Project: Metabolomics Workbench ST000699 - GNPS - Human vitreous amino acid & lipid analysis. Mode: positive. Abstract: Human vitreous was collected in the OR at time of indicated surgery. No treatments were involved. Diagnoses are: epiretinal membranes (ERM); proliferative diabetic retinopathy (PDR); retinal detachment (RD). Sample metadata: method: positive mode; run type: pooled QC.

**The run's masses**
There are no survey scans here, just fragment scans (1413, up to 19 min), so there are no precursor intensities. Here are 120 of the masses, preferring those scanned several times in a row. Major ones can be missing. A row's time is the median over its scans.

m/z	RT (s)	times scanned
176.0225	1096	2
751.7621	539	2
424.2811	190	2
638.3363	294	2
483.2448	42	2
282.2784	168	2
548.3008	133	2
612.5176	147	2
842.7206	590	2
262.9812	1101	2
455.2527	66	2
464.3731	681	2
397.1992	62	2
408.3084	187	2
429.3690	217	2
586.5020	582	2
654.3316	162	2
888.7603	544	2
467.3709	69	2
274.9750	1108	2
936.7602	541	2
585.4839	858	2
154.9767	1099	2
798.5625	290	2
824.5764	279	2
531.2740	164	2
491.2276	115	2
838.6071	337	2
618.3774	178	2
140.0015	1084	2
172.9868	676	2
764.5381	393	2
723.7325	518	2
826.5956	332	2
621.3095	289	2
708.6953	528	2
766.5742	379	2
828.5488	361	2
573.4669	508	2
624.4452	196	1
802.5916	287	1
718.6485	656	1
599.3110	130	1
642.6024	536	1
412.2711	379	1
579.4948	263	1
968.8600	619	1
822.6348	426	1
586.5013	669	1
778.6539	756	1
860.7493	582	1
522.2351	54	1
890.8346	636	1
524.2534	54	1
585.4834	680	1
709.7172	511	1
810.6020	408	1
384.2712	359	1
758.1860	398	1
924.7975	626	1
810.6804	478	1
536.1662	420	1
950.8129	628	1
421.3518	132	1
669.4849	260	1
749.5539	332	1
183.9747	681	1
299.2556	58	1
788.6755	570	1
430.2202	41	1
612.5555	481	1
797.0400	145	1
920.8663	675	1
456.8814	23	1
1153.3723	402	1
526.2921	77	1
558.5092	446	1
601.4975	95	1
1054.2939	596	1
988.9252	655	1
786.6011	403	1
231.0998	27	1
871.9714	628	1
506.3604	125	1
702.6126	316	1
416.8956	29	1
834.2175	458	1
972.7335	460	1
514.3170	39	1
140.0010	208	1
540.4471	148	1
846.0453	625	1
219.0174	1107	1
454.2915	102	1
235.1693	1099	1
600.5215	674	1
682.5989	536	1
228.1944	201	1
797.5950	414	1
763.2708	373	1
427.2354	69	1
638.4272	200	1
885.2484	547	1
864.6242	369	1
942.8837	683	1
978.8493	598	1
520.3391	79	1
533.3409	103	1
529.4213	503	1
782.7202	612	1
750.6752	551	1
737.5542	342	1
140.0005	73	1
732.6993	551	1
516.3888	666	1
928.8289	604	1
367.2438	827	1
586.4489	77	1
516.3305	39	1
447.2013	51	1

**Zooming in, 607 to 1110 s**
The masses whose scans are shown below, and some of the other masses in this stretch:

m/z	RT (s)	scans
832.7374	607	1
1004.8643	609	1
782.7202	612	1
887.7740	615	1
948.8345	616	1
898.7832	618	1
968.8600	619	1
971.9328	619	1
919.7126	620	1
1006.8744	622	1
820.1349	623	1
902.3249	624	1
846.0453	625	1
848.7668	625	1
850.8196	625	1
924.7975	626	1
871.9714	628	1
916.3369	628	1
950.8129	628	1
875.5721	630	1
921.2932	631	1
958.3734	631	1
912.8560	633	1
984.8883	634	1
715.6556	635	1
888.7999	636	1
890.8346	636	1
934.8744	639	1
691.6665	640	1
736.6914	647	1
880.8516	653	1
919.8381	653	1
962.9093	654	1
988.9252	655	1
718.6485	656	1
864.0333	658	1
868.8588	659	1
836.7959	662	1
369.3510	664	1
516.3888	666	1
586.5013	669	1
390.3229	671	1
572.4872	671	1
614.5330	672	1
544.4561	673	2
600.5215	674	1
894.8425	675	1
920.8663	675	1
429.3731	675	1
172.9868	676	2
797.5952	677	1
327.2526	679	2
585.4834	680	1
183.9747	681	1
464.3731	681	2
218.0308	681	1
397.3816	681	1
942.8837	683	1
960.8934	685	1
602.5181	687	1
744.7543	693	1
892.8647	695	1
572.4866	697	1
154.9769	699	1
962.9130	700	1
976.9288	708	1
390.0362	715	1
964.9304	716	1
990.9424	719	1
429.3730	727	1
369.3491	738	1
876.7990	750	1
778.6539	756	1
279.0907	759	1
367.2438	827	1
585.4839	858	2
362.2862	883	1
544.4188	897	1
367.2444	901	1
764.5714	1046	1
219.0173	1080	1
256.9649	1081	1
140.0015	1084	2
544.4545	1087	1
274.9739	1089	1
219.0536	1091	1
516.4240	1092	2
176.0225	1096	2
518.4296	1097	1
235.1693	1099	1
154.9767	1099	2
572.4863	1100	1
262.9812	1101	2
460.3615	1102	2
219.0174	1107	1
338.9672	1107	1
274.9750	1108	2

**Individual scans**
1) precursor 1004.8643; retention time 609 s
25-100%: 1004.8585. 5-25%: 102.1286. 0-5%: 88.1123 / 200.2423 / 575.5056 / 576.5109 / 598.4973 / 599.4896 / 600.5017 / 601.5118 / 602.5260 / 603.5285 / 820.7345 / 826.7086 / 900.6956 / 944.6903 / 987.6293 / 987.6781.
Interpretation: Tentative composition C65H114NO6+. Confidence 0.77. Class: Glycerolipids.
Annotated peaks:
88.1123: C5H14N+
102.1286: C6H16N+
575.5056: C37H67O4+
600.5017: C38H66NO4+
601.5118: C38H67NO4+•
820.7345: C51H98NO6+
1004.8585: precursor

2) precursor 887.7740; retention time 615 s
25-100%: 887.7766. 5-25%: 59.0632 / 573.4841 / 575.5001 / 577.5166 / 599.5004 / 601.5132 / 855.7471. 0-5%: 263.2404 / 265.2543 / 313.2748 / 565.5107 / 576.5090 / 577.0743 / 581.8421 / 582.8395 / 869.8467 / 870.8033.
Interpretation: Tentative composition C55H103N2O6+. This ion alone may not settle the call. Confidence 0.70.
Annotated peaks:
265.2543: C18H33O+
313.2748: C19H37O3+
601.5132: C34H69N2O6+
887.7766: precursor

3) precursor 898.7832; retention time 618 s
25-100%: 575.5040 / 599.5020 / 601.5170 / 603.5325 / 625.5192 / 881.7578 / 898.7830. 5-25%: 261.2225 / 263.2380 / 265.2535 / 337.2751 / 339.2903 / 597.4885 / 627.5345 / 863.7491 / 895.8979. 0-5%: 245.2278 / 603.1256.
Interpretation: Level 3: TG 54:5 | C57H100O6 | [M+NH4]+.
Annotated peaks:
261.2225: C18H29O+
263.2380: C18H31O+
265.2535: C18H33O+
337.2751: C21H37O3+
339.2903: C21H39O3+
575.5040: C37H67O4+
597.4885: C39H65O4+
599.5020: C39H67O4+
601.5170: C39H69O4+
603.5325: C39H71O4+
625.5192: C41H69O4+
627.5345: C41H71O4+
863.7491: C57H99O5+ loss of H2O + NH3
881.7578: C57H101O6+ loss of NH3
898.7830: precursor

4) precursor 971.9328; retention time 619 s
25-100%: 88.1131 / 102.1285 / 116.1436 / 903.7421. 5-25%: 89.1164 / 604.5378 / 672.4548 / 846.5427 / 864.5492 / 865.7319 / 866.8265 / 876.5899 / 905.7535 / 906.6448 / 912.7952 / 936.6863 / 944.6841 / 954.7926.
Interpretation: By mass alone: 116.1436 C7H18N+, 102.1285 C6H16N+, 88.1131 C5H14N+. Formula: undetermined. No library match.

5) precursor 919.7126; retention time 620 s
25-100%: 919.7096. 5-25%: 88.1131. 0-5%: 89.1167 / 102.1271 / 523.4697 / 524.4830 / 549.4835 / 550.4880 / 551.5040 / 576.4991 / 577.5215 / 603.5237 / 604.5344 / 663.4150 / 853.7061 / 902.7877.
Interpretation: Comes out with scan 3, and the two masses fit one molecule, C57H100O6, as [M+NH4]+ there and [M+K]+ here. That would make the ion C57H100KO6+.

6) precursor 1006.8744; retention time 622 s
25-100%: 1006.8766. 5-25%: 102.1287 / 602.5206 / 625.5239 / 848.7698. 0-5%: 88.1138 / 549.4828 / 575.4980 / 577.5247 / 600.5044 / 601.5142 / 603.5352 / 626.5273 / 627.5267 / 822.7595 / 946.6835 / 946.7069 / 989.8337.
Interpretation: Tentative composition C65H116NO6+. Confidence 0.54.
Annotated peaks:
577.5247: C40H67NO+•
603.5352: C39H71O4+
625.5239: C41H69O4+
626.5273: C41H70O4+•
627.5267: C40H69NO4+•
822.7595: C51H100NO6+
848.7698: C53H102NO6+
1006.8766: precursor

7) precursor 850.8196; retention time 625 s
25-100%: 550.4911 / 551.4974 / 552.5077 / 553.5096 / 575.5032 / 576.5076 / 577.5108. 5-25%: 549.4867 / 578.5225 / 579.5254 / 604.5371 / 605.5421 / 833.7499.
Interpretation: Tentative composition C54H108NO5+. This spectrum alone may not be enough to confirm it.

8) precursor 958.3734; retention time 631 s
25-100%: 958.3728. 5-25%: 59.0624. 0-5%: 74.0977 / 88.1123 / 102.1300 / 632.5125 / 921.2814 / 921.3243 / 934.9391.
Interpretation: By mass alone: 88.1123 C5H14N+, 74.0977 C4H12N+. Formula: undetermined. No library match.

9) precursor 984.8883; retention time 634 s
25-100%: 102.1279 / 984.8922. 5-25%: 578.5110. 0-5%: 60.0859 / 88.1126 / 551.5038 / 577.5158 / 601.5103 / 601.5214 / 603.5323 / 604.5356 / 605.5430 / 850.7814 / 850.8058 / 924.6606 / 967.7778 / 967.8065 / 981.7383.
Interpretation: By mass alone: 102.1279 C6H16N+, 88.1126 C5H14N+. Formula: undetermined. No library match.

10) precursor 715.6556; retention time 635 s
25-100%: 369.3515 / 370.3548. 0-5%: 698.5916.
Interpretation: Ranked ion formulas (unconfirmed): C42H87N2O6+, score 0.44. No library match.

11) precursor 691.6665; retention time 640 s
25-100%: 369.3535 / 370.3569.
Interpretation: Ranked ion formulas (unconfirmed): C44H87N2O3+, score 0.13. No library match.

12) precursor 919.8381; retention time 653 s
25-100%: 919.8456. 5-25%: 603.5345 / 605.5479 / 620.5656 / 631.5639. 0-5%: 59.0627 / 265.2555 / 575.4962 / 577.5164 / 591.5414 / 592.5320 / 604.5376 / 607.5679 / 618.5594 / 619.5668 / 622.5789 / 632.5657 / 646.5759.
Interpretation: Tentative composition C57H111N2O6+. This ion alone may not settle the call. Confidence 0.82.
Annotated peaks:
575.4962: C32H67N2O6+
592.5320: C37H70NO4+
607.5679: C39H75O4+
620.5656: C39H74NO4+
622.5789: C39H76NO4+
632.5657: C40H74NO4+
646.5759: C41H76NO4+
919.8456: precursor

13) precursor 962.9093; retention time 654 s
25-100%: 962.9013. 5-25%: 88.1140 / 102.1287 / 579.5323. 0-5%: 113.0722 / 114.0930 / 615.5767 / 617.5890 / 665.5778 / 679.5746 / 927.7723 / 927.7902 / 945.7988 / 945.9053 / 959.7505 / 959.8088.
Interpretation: By mass alone: 113.0722 C5H9N2O+, 102.1287 C6H16N+. Formula: undetermined. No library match.

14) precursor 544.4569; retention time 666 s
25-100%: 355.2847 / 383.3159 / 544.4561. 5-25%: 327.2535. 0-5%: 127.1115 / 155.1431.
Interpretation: C31H62NO6+; most likely C31H58O6 as [M+NH4]+. No structure assigned. Confidence 0.99. Class: Glycerolipids.
Annotated peaks:
155.1431: C10H19O+
327.2535: C19H35O4+
355.2847: C21H39O4+
383.3159: C23H43O4+
544.4561: precursor

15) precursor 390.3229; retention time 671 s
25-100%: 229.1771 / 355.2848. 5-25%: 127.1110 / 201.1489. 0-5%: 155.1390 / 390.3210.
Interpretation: Tentative composition C21H44NO5+.
Annotated peaks:
127.1110: C8H15O+
201.1489: C11H21O3+
355.2848: C21H39O4+ loss of H2O + NH3
390.3210: precursor

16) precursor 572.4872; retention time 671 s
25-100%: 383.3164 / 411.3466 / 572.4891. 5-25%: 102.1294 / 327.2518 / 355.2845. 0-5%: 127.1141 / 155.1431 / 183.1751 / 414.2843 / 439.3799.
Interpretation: [M+NH4]+ of TG 30:0, C33H62O6 (rule-based lipid annotation). Only the total of carbons and double bonds is known.
Annotated peaks:
327.2518: C19H35O4+
355.2845: C21H39O4+
383.3164: C23H43O4+
411.3466: C25H47O4+
572.4891: precursor

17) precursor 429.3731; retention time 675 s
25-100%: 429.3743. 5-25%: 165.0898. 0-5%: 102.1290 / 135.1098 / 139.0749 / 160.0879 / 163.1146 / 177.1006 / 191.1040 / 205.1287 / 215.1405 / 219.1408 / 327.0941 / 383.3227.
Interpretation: Tentative composition C29H49O2+. This scan alone may not settle the call.

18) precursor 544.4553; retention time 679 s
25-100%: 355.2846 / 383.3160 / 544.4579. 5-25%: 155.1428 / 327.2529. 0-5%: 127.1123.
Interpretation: C31H62NO6+; most likely C31H58O6 as [M+NH4]+. No structure assigned. Confidence 0.99.
Annotated peaks:
155.1428: C10H19O+
327.2529: C19H35O4+
355.2846: C21H39O4+
383.3160: C23H43O4+
544.4579: precursor

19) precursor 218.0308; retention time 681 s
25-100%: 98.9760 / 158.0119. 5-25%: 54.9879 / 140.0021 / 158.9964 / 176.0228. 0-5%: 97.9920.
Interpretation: Likely calcium adduct ion: CaC6H12NO5+. Confidence 0.62.

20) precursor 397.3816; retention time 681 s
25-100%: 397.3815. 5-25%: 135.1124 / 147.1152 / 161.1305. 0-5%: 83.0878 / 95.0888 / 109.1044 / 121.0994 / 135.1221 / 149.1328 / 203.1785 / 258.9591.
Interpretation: Tentative composition C29H49+.

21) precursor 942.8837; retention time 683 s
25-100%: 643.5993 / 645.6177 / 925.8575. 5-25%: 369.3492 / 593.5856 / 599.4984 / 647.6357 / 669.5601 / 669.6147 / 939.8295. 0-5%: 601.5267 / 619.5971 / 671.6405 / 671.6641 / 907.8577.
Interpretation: Tentative composition C61H116NO5+.
Annotated peaks:
593.5856: C39H77O3+
643.5993: C43H79O3+
645.6177: C43H81O3+
647.6357: C43H83O3+
669.6147: C45H81O3+
925.8575: C61H113O5+ loss of NH3

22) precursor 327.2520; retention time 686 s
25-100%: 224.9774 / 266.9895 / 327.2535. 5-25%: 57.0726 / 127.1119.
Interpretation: Tentative composition C19H35O4+. This spectrum alone may not be enough to confirm it. Some main peaks are unassigned, so the spectrum may be mixed.

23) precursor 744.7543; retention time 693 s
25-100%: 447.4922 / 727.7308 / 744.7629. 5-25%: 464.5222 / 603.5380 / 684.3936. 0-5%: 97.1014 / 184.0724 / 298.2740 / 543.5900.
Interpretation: C50H98NO2+; most likely C50H94O2 as [M+NH4]+. No structure assigned. Confidence 0.81.
Structure candidates for C50H94O2 [M+NH4]+, most likely first:
dotriacontyl (9Z,12Z,15Z)-octadeca-9,12,15-trienoate, CCC=CCC=CCC=CCCCCCCCC(=O)OCCCCCCCCCCCCCCCCCCCCCCCCCCCCCCCC: 0.28
CCC=CCC=CCC=CCCCCCCCC(=O)OCCCCCCCCCCCCCCCCCCCCCCCCCCCCC(C)CC: 0.08
CCC=CCC=CCC=CCCCCCCCC(=O)OCCCCCCCCCCCCCCCCCCCCCCCCCCCCCC(C)C: 0.07
none of these: 0.57
Annotated peaks:
298.2740: C18H36NO2+
447.4922: C32H63+
464.5222: C32H66N+
543.5900: C39H75+
727.7308: C50H95O2+ loss of NH3
744.7629: precursor

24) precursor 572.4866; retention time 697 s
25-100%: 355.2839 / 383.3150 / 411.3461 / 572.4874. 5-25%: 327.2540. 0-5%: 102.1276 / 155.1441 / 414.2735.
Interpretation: Lipid: TG 30:0 (C33H62O6, [M+NH4]+).
Annotated peaks:
102.1276: C6H16N+
155.1441: C10H19O+
327.2540: C19H35O4+
355.2839: C21H39O4+
383.3150: C23H43O4+
411.3461: C25H47O4+
572.4874: precursor

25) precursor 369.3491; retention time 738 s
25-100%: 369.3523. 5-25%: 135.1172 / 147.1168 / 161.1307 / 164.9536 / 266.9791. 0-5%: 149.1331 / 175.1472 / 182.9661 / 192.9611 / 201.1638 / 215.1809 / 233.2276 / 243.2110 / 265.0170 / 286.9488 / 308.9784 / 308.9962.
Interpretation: Tentative composition C27H45+. This spectrum alone may not be enough to confirm it.

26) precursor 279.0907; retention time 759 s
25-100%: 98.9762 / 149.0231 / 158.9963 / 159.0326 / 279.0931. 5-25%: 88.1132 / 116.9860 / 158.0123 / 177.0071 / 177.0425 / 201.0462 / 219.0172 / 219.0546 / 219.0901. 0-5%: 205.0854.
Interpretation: Likely metal adduct ion. Confidence 0.56.

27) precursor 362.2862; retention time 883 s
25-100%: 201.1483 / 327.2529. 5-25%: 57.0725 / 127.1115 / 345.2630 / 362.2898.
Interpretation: C19H40NO5+; most likely C19H36O5 as [M+NH4]+. No structure assigned. Confidence 0.99. Class: Glycerolipids.
Annotated peaks:
127.1115: C8H15O+
201.1483: C11H21O3+
327.2529: C19H35O4+ loss of H2O + NH3
345.2630: C19H37O5+ loss of NH3
362.2898: precursor

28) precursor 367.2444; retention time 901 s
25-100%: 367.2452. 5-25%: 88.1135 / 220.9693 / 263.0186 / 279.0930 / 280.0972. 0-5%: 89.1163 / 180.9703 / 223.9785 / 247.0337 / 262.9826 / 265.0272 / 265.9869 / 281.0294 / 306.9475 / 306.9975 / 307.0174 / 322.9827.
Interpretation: Tentative composition C19H36NaO5+. This ion alone may not settle the call.

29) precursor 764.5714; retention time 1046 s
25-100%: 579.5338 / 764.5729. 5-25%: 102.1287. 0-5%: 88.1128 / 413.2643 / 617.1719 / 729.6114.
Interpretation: By mass alone: 102.1287 C6H16N+, 88.1128 C5H14N+. Formula: undetermined. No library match.

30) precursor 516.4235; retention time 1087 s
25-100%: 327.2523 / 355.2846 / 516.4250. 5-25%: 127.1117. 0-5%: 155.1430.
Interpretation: C29H58NO6+; most likely C29H54O6 as [M+NH4]+. No structure assigned. Confidence 0.99. Class: Glycerolipids.
Annotated peaks:
127.1117: C8H15O+
327.2523: C19H35O4+
355.2846: C21H39O4+
516.4250: precursor

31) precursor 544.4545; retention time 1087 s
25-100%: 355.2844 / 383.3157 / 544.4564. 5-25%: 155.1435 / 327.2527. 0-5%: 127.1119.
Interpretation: C31H62NO6+; most likely C31H58O6 as [M+NH4]+. No structure assigned. Confidence 0.99. Class: Glycerolipids.
Annotated peaks:
155.1435: C10H19O+
327.2527: C19H35O4+
355.2844: C21H39O4+
383.3157: C23H43O4+
544.4564: precursor

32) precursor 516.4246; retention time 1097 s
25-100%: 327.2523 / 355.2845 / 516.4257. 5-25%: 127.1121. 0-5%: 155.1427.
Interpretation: C29H58NO6+; most likely C29H54O6 as [M+NH4]+. No structure assigned. Confidence 0.99.
Annotated peaks:
127.1121: C8H15O+
327.2523: C19H35O4+
355.2845: C21H39O4+
516.4257: precursor

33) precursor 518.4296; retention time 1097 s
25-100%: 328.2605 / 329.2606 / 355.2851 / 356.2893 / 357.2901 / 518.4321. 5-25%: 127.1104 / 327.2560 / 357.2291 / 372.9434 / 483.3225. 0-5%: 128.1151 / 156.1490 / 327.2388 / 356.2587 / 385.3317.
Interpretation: Ranked ion formulas (unconfirmed): C31H56N3O3+, score 0.24. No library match.

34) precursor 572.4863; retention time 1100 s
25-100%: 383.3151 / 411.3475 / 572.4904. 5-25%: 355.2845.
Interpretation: triacylglycerol; TG 30:0; C33H62O6; [M+NH4]+.
Annotated peaks:
355.2845: C21H39O4+
383.3151: C23H43O4+
411.3475: C25H47O4+
572.4904: precursor

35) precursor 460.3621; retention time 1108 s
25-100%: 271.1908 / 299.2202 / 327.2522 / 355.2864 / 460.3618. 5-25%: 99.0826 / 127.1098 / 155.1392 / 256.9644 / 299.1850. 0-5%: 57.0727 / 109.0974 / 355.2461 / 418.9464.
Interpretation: C25H50NO6+; most likely C25H46O6 as [M+NH4]+. No structure assigned. Confidence 0.99. Class: Glycerolipids.
Annotated peaks:
271.1908: C15H27O4+
299.2202: C17H31O4+
327.2522: C19H35O4+
355.2864: C21H39O4+
460.3618: precursor

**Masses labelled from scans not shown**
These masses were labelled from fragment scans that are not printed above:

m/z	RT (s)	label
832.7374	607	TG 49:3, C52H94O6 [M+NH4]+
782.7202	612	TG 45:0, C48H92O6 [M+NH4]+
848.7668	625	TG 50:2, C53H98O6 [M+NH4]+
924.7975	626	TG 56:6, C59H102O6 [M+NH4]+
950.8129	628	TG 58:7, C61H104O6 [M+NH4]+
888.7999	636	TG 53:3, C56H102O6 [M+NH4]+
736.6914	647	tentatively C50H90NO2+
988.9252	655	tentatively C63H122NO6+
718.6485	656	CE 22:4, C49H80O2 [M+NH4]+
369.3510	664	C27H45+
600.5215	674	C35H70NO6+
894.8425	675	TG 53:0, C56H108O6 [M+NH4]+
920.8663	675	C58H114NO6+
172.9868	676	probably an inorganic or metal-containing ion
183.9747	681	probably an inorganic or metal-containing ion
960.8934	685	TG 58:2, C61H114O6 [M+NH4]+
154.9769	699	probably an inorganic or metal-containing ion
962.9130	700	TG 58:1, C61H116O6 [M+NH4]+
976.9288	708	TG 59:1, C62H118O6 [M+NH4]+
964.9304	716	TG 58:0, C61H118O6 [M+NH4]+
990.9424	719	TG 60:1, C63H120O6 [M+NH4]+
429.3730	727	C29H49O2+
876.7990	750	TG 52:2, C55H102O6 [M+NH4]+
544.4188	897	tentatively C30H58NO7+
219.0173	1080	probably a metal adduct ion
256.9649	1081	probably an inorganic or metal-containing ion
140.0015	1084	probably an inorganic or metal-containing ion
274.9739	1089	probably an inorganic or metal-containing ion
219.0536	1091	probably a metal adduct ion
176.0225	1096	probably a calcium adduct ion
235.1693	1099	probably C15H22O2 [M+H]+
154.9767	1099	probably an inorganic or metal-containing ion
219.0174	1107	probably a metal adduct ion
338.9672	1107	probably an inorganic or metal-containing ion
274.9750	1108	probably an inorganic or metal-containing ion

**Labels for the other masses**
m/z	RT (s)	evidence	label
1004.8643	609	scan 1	tentatively C65H114NO6+
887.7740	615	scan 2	tentatively C55H103N2O6+
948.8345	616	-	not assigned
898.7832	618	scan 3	TG 54:5, C57H100O6 [M+NH4]+
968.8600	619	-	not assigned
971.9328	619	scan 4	not assigned
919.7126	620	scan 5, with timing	probably [M+K]+ of the molecule that gives 898.7832 (TG 54:5)
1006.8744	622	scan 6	tentatively C65H116NO6+
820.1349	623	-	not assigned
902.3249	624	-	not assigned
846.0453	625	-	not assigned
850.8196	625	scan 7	tentatively C54H108NO5+
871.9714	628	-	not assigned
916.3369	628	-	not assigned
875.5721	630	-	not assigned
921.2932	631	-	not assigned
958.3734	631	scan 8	not assigned
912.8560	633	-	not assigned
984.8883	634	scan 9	not assigned
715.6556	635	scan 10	not assigned
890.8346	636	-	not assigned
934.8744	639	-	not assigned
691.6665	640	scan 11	not assigned
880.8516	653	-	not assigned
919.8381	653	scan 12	tentatively C57H111N2O6+
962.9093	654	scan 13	not assigned
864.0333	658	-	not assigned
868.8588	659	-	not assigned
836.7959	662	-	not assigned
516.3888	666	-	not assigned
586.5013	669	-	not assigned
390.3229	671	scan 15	tentatively C21H44NO5+
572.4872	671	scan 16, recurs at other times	TG 30:0, C33H62O6 [M+NH4]+ (perhaps background, or a peak's tail)
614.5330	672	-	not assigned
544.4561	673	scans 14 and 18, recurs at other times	probably C31H58O6 [M+NH4]+ (perhaps background, or a peak's tail)
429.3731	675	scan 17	tentatively C29H49O2+
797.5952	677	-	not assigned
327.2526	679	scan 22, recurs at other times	tentatively C19H35O4+ (the spectrum may be mixed) (perhaps background, or a peak's tail)
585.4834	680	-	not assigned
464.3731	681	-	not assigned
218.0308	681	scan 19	probably a calcium adduct ion
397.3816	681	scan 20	tentatively C29H49+
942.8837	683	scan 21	tentatively C61H116NO5+
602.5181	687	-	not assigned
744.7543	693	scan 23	probably C50H94O2 [M+NH4]+
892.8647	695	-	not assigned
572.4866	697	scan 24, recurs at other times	TG 30:0, C33H62O6 [M+NH4]+ (perhaps background, or a peak's tail)
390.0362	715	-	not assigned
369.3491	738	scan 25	tentatively C27H45+
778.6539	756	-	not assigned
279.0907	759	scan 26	probably a metal adduct ion
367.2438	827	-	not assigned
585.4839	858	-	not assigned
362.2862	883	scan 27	probably C19H36O5 [M+NH4]+
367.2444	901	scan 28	tentatively C19H36NaO5+
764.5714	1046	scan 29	not assigned
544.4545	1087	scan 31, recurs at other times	probably C31H58O6 [M+NH4]+ (perhaps background, or a peak's tail)
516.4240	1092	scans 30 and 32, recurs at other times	probably C29H54O6 [M+NH4]+ (perhaps background, or a peak's tail)
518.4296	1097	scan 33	not assigned
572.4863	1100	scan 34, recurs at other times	TG 30:0, C33H62O6 [M+NH4]+ (perhaps background, or a peak's tail)
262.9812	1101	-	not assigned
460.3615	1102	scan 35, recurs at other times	probably C25H46O6 [M+NH4]+ (perhaps background, or a peak's tail)

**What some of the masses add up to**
- At 618 s, 2 masses probably come from one molecule, TG 54:5 (C57H100O6): 898.7832 [M+NH4]+ and 919.7126 [M+K]+.